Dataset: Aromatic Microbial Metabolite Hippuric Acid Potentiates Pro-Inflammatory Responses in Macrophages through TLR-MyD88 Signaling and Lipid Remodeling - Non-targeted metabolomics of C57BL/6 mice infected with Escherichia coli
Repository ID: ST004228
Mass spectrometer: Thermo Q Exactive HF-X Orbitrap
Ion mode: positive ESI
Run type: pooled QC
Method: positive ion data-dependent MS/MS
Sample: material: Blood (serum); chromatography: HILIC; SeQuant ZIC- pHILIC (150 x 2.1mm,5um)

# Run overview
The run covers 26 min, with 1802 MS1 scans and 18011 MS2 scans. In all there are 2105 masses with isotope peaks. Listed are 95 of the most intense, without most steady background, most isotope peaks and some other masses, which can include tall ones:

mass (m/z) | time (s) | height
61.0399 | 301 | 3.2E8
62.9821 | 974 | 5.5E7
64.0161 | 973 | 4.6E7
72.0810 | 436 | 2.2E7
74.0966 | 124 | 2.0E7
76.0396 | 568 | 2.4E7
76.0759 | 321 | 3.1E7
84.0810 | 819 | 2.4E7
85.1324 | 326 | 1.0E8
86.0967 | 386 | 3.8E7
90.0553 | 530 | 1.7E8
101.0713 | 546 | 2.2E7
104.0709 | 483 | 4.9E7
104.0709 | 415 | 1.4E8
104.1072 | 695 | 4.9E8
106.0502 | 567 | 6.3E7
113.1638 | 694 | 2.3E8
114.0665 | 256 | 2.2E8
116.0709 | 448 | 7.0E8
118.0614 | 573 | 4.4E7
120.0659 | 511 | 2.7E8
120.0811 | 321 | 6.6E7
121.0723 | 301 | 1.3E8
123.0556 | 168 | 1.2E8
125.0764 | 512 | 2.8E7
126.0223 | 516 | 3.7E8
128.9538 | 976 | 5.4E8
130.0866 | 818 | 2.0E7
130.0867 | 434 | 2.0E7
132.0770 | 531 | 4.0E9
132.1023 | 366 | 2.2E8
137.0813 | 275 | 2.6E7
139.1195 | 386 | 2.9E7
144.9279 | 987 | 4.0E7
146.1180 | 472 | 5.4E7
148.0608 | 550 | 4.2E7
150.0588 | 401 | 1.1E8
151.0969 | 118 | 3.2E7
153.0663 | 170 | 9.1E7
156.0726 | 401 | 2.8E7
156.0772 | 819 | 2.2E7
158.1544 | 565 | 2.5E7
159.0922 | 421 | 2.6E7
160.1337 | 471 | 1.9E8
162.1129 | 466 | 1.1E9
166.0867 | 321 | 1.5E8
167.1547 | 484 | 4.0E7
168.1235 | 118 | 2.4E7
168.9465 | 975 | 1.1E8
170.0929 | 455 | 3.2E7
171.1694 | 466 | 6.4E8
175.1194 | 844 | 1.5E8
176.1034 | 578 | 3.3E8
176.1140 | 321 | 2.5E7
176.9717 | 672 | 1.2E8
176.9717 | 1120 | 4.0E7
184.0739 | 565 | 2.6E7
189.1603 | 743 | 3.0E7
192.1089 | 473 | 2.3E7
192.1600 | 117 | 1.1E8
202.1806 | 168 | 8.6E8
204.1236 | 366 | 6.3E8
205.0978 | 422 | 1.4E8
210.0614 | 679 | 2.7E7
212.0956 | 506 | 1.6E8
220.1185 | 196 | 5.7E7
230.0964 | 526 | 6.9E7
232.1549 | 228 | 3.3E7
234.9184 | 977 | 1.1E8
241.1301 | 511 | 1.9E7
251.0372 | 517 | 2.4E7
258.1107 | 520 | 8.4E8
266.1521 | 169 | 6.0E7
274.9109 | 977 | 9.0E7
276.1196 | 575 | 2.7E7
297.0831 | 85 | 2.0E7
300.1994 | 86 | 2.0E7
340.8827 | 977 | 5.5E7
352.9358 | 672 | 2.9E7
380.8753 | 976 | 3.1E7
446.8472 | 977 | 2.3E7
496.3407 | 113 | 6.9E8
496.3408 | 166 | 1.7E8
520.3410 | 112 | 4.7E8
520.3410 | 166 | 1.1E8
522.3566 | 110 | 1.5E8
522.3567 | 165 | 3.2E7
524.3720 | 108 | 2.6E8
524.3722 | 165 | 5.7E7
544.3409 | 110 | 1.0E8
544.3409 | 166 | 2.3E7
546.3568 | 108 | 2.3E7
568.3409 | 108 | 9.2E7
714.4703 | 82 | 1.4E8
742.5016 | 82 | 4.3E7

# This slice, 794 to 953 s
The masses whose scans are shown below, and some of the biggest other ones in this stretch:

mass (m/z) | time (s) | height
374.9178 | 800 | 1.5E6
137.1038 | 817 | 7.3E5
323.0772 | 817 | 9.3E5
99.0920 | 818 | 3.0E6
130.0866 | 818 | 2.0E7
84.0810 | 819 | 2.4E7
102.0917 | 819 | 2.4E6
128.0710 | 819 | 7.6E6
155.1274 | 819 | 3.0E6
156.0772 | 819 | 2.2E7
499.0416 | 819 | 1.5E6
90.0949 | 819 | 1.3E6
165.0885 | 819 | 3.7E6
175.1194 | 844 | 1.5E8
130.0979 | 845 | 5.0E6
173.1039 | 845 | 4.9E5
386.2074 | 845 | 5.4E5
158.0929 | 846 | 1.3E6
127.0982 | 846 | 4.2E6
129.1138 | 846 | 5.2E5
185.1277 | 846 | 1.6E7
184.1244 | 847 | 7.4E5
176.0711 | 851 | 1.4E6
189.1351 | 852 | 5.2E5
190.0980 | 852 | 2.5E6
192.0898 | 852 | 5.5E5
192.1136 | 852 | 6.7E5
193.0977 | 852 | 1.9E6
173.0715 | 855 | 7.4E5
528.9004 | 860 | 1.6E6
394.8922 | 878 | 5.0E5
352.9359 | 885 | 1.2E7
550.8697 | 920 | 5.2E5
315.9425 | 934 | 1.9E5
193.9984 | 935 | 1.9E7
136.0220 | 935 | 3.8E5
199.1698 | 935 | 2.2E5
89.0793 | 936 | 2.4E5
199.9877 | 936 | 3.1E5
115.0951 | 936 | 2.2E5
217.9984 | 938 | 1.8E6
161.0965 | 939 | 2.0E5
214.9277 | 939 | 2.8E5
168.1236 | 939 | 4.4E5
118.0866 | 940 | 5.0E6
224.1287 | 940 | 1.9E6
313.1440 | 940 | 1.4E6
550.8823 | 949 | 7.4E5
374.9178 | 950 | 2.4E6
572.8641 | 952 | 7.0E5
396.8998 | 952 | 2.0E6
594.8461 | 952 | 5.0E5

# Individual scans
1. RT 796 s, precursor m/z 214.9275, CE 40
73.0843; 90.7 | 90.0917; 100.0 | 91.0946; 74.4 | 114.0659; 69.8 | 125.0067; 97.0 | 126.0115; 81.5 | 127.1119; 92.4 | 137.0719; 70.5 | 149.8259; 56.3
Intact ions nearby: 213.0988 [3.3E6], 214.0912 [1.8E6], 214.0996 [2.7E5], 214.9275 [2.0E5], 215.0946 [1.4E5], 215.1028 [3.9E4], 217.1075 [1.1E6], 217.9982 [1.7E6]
Ion formula CH6KO6P2+; adduct and structure open. Another ion of the same compound would help confirm this. The spectrum may be mixed.

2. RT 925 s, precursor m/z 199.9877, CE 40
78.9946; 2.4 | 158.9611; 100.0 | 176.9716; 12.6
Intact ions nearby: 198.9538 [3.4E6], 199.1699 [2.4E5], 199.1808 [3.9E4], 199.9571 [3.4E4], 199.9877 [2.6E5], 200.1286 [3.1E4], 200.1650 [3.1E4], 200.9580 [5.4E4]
Best ion formula, uncertain: C3H8NO5P2+. Estimated probability 0.83.
Peak formulas, by exact mass: 158.9611 CH5O5P2+ (loss of C2H3N)

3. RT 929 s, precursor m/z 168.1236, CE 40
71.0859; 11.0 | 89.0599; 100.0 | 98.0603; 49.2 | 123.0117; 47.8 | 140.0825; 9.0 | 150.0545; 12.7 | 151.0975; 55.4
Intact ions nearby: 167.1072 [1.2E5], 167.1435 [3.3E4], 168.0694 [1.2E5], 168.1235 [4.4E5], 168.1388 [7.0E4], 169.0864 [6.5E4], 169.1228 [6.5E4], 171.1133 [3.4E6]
Ion formula C6H18NO4+; adduct and structure open. Estimated probability 1.00. Class: Organooxygen compounds.
Peak formulas, by exact mass: 151.0975 C6H15O4+ (loss of NH3); 89.0599 C4H9O2+; 71.0859 C5H11+

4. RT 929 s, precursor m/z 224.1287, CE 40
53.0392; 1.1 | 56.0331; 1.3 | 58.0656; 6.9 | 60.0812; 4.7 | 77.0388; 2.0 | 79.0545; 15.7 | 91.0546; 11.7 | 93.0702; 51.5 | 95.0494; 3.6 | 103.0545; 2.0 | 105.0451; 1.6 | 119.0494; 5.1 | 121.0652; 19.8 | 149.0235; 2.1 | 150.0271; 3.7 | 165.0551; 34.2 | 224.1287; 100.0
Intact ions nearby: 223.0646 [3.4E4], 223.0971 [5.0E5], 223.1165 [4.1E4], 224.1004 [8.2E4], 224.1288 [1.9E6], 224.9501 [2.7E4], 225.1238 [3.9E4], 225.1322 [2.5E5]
Ion formula C12H18NO3+; adduct and structure open. Estimated probability 1.00.
Ranked candidates for C12H18NO3 [M]+: 10% tyrosine betaine, C[N+](C)(C)C(Cc1ccc(O)cc1)C(=O)O; 5% C[N+](C)(C)CC(OC(=O)O)c1ccccc1 (in silico); 85% none of these
Peak formulas, by exact mass: 224.1287 precursor; 165.0551 C9H9O3+ (loss of C3H9N); 121.0652 C8H9O+; 119.0494 C8H7O+; 95.0494 C6H7O+; 93.0702 C7H9+; 91.0546 C7H7+; 79.0545 C6H7+; 60.0812 C3H10N+; 58.0656 C3H8N+

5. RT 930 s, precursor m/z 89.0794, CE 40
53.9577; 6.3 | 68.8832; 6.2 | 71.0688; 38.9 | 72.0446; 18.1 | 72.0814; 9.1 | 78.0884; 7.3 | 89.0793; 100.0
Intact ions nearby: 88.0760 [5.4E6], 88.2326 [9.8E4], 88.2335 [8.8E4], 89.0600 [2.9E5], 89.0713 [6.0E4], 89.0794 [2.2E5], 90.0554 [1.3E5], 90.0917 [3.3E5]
Losses from the precursor: H2O to 71.0688. The spectrum may be mixed.

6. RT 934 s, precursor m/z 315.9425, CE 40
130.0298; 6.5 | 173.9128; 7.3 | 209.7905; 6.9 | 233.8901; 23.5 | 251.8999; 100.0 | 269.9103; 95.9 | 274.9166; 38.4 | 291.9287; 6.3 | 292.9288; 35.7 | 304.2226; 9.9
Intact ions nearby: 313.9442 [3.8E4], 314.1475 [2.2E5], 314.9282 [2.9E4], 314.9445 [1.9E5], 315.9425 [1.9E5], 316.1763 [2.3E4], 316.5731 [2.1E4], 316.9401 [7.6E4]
Likely inorganic or metal-containing ion. Estimated probability 0.80.

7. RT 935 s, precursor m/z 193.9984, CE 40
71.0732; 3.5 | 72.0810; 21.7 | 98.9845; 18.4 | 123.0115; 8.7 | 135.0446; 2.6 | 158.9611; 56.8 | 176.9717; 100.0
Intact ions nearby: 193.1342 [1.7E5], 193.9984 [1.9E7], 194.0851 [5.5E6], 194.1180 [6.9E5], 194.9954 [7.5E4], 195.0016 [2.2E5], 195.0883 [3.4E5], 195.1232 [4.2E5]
Likely Medronic acid, O=P(O)(O)CP(=O)(O)O (CH6O6P2, [M+NH4]+). Estimated probability 0.80. Class: Organic phosphonic acids and derivatives.
Ranked candidates for CH6O6P2 [M+NH4]+: 80% Medronic acid, O=P(O)(O)CP(=O)(O)O; 20% none of these
Peak formulas, by exact mass: 176.9717 CH7O6P2+ (loss of NH3); 158.9611 CH5O5P2+ (loss of H2O + NH3)

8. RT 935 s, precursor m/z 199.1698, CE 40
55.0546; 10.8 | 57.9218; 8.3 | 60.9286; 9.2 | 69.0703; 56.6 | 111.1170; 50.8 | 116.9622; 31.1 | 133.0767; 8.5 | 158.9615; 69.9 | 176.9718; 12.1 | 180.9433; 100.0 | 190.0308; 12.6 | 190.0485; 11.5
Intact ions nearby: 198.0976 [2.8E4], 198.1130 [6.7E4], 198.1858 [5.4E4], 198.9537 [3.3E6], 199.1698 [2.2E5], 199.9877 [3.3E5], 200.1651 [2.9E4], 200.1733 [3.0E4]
Ion formula C12H23O2+; adduct and structure open. The spectrum may be mixed.

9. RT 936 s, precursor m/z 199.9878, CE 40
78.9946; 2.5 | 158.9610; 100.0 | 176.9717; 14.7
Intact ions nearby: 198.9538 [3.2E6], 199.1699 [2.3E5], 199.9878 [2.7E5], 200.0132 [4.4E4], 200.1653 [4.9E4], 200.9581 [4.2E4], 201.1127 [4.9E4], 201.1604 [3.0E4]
Best ion formula, uncertain: C3H8NO5P2+. Estimated probability 0.78.
Peak formulas, by exact mass: 158.9610 CH5O5P2+ (loss of C2H3N)

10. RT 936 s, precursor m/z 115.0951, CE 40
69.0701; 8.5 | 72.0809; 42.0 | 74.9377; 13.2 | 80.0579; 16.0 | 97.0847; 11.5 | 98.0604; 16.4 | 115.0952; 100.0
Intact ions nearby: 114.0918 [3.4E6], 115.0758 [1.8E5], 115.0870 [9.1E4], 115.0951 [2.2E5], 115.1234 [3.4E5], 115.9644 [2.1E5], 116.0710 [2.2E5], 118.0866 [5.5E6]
Likely formula C6H11NO ([M+H]+, ion C6H12NO+). The selected precursor is its M+1 isotope peak. Estimated probability 0.86. The spectrum may be mixed.

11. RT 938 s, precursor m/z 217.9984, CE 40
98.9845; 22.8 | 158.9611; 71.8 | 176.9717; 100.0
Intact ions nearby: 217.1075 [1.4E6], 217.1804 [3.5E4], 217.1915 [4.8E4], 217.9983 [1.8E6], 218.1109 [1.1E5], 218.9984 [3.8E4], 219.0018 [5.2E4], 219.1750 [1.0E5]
Best ion formula, uncertain: C3H10NO6P2+. Estimated probability 0.68. Class: Organic phosphonic acids and derivatives.
Peak formulas, by exact mass: 176.9717 CH7O6P2+ (loss of C2H3N); 158.9611 CH5O5P2+ (loss of C2H5NO)

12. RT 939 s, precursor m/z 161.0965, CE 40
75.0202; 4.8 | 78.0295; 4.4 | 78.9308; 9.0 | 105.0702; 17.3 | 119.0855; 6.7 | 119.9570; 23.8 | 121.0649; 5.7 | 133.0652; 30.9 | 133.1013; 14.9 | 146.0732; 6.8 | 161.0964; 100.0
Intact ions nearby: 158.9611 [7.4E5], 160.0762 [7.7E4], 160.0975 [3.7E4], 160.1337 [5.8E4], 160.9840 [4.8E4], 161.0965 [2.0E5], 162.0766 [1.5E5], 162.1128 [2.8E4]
Ion formula C11H13O+; adduct and structure open. May be an in-source fragment. Estimated probability 0.99.
Peak formulas, by exact mass: 161.0964 precursor; 146.0732 C10H10O+•; 133.1013 C10H13+ (loss of CO); 133.0652 C9H9O+ (loss of C2H4); 121.0649 C8H9O+ (loss of C3H4); 119.0855 C9H11+ (loss of C2H2O); 105.0702 C8H9+ (loss of C3H4O)

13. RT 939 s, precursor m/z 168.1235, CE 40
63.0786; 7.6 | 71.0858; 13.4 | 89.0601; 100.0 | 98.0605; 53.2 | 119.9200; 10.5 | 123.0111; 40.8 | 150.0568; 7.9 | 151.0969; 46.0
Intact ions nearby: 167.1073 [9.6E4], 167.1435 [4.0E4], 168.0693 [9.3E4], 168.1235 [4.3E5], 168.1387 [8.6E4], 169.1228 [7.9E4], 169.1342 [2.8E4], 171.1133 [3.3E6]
Ion formula C6H18NO4+; adduct and structure open. Estimated probability 1.00. Class: Organooxygen compounds.
Peak formulas, by exact mass: 151.0969 C6H15O4+ (loss of NH3); 89.0601 C4H9O2+; 71.0858 C5H11+

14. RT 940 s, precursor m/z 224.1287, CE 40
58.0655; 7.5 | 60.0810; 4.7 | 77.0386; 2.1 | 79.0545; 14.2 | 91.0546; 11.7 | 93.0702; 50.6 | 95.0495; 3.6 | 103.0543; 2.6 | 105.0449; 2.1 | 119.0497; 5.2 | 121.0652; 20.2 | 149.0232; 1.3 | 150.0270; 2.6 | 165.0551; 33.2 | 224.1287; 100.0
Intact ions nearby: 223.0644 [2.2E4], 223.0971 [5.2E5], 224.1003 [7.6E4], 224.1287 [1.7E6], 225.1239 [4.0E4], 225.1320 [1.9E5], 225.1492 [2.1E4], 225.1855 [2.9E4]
Ion formula C12H18NO3+; adduct and structure open. Estimated probability 1.00.
Ranked candidates for C12H18NO3 [M]+: 10% tyrosine betaine, C[N+](C)(C)C(Cc1ccc(O)cc1)C(=O)O; 5% C[N+](C)(C)CC(OC(=O)O)c1ccccc1 (in silico); 85% none of these
Peak formulas, by exact mass: 224.1287 precursor; 165.0551 C9H9O3+ (loss of C3H9N); 121.0652 C8H9O+; 119.0497 C8H7O+; 103.0543 C8H7+; 95.0495 C6H7O+; 93.0702 C7H9+; 91.0546 C7H7+; 79.0545 C6H7+; 77.0386 C6H5+; 60.0810 C3H10N+; 58.0655 C3H8N+

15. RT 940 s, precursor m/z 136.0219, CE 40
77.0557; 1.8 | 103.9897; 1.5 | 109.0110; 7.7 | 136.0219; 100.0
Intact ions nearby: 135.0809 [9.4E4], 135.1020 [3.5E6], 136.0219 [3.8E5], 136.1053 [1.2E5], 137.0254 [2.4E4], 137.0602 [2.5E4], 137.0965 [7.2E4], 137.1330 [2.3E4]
Ion formula C7H6NS+; adduct and structure open. Estimated probability 0.92.
Peak formulas, by exact mass: 136.0219 precursor; 109.0110 C6H5S+ (loss of HCN)

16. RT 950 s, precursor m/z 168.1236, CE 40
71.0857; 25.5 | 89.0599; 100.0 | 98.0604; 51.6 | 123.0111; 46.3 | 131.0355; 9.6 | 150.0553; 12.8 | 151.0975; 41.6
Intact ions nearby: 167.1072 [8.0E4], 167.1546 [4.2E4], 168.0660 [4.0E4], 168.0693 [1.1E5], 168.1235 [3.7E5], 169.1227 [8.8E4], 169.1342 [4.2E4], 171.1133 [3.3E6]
Ion formula C6H18NO4+; adduct and structure open. Estimated probability 1.00. Class: Organooxygen compounds.
Peak formulas, by exact mass: 151.0975 C6H15O4+ (loss of NH3); 89.0599 C4H9O2+; 71.0857 C5H11+

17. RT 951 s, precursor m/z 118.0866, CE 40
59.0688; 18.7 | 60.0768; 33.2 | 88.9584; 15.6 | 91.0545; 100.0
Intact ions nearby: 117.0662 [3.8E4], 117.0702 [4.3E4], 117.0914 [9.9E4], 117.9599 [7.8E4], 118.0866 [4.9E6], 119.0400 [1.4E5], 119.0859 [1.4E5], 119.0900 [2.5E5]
Best ion formula, uncertain: C5H12NO2+. Much of the strong signal is not assigned to this ion.

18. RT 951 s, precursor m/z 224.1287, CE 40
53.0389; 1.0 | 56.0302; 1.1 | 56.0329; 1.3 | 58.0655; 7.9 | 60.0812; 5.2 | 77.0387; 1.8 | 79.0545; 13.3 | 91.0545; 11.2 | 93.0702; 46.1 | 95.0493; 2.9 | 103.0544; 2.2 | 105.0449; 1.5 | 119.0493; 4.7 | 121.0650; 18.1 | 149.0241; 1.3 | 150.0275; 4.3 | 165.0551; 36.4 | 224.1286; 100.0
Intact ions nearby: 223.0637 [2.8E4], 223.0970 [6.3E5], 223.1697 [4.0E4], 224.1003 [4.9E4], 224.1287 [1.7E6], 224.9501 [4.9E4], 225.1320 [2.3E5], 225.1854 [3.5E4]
Ion formula C12H18NO3+; adduct and structure open. Estimated probability 1.00.
Ranked candidates for C12H18NO3 [M]+: 10% tyrosine betaine, C[N+](C)(C)C(Cc1ccc(O)cc1)C(=O)O; 5% C[N+](C)(C)CC(OC(=O)O)c1ccccc1 (in silico); 85% none of these
Peak formulas, by exact mass: 224.1286 precursor; 165.0551 C9H9O3+ (loss of C3H9N); 121.0650 C8H9O+; 119.0493 C8H7O+; 103.0544 C8H7+; 95.0493 C6H7O+; 93.0702 C7H9+; 91.0545 C7H7+; 79.0545 C6H7+; 60.0812 C3H10N+; 58.0655 C3H8N+

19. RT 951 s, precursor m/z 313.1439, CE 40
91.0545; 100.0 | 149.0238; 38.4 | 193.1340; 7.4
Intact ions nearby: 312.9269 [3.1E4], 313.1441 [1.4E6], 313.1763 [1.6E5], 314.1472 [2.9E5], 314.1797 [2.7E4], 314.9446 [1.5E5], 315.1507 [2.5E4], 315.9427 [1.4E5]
Likely Benzyl butyl phthalate, CCCCOC(=O)c1ccccc1C(=O)OCc1ccccc1 or a close isomer (C19H20O4, [M+H]+). Estimated probability 0.86. Class: Benzene and substituted derivatives.
Peak formulas, by exact mass: 149.0238 C8H5O3+; 91.0545 C7H7+

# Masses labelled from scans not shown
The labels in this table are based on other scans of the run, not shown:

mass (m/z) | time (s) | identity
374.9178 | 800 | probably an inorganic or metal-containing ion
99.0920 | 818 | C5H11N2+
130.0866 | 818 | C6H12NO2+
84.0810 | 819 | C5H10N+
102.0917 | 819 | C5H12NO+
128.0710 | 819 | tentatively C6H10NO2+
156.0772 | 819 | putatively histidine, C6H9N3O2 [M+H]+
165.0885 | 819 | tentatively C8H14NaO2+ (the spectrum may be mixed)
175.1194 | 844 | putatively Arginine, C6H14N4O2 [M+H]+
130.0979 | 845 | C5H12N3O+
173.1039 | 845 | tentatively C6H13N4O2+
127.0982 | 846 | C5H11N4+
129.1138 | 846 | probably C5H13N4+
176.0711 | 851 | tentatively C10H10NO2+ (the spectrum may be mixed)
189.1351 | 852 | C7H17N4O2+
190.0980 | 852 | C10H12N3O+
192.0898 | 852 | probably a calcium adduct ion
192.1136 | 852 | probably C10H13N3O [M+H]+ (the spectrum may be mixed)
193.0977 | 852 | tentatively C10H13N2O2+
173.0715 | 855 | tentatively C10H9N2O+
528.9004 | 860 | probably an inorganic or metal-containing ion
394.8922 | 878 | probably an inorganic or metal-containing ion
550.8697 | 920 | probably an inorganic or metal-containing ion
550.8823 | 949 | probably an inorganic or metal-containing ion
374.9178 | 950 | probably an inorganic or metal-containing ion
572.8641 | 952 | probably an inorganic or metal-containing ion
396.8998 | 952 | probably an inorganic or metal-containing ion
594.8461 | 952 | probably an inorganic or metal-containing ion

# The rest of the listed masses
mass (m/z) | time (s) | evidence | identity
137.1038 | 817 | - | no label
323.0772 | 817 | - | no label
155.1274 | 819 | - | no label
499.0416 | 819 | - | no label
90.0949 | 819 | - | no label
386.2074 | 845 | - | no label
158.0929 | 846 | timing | probably [M+H-NH3]+ of the molecule that gives 175.1194 (putatively Arginine)
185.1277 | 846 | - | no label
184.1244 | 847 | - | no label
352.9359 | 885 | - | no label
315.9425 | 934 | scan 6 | probably an inorganic or metal-containing ion
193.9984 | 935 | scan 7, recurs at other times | likely Medronic acid, CH6O6P2 [M+NH4]+ (perhaps background, or a peak's tail)
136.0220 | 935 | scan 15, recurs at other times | C7H6NS+ (perhaps background, or a peak's tail)
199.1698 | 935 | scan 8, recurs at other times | probably C12H23O2+ (the spectrum may be mixed) (perhaps background, or a peak's tail)
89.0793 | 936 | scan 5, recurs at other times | no label (perhaps background, or a peak's tail)
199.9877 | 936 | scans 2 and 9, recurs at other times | tentatively C3H8NO5P2+ (perhaps background, or a peak's tail)
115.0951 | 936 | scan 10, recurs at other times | perhaps an isotope peak of C6H12NO+ (perhaps background, or a peak's tail)
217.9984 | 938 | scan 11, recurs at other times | tentatively C3H10NO6P2+ (perhaps background, or a peak's tail)
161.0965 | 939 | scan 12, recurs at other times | C11H13O+ (perhaps background, or a peak's tail)
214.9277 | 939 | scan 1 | probably CH6KO6P2+ (the spectrum may be mixed)
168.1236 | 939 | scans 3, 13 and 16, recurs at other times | C6H18NO4+ (perhaps background, or a peak's tail)
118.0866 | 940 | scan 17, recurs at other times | tentatively C5H12NO2+ (the spectrum may be mixed) (perhaps background, or a peak's tail)
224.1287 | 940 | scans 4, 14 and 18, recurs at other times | C12H18NO3+ (perhaps background, or a peak's tail)
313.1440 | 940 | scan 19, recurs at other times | likely Benzyl butyl phthalate or an isomer, C19H20O4 [M+H]+, usually a lab contaminant (perhaps background, or a peak's tail)

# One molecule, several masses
- At 844 s, 2 masses probably come from one molecule, putatively Arginine (C6H14N4O2): 175.1194 [M+H]+ and 158.0929 [M+H-NH3]+.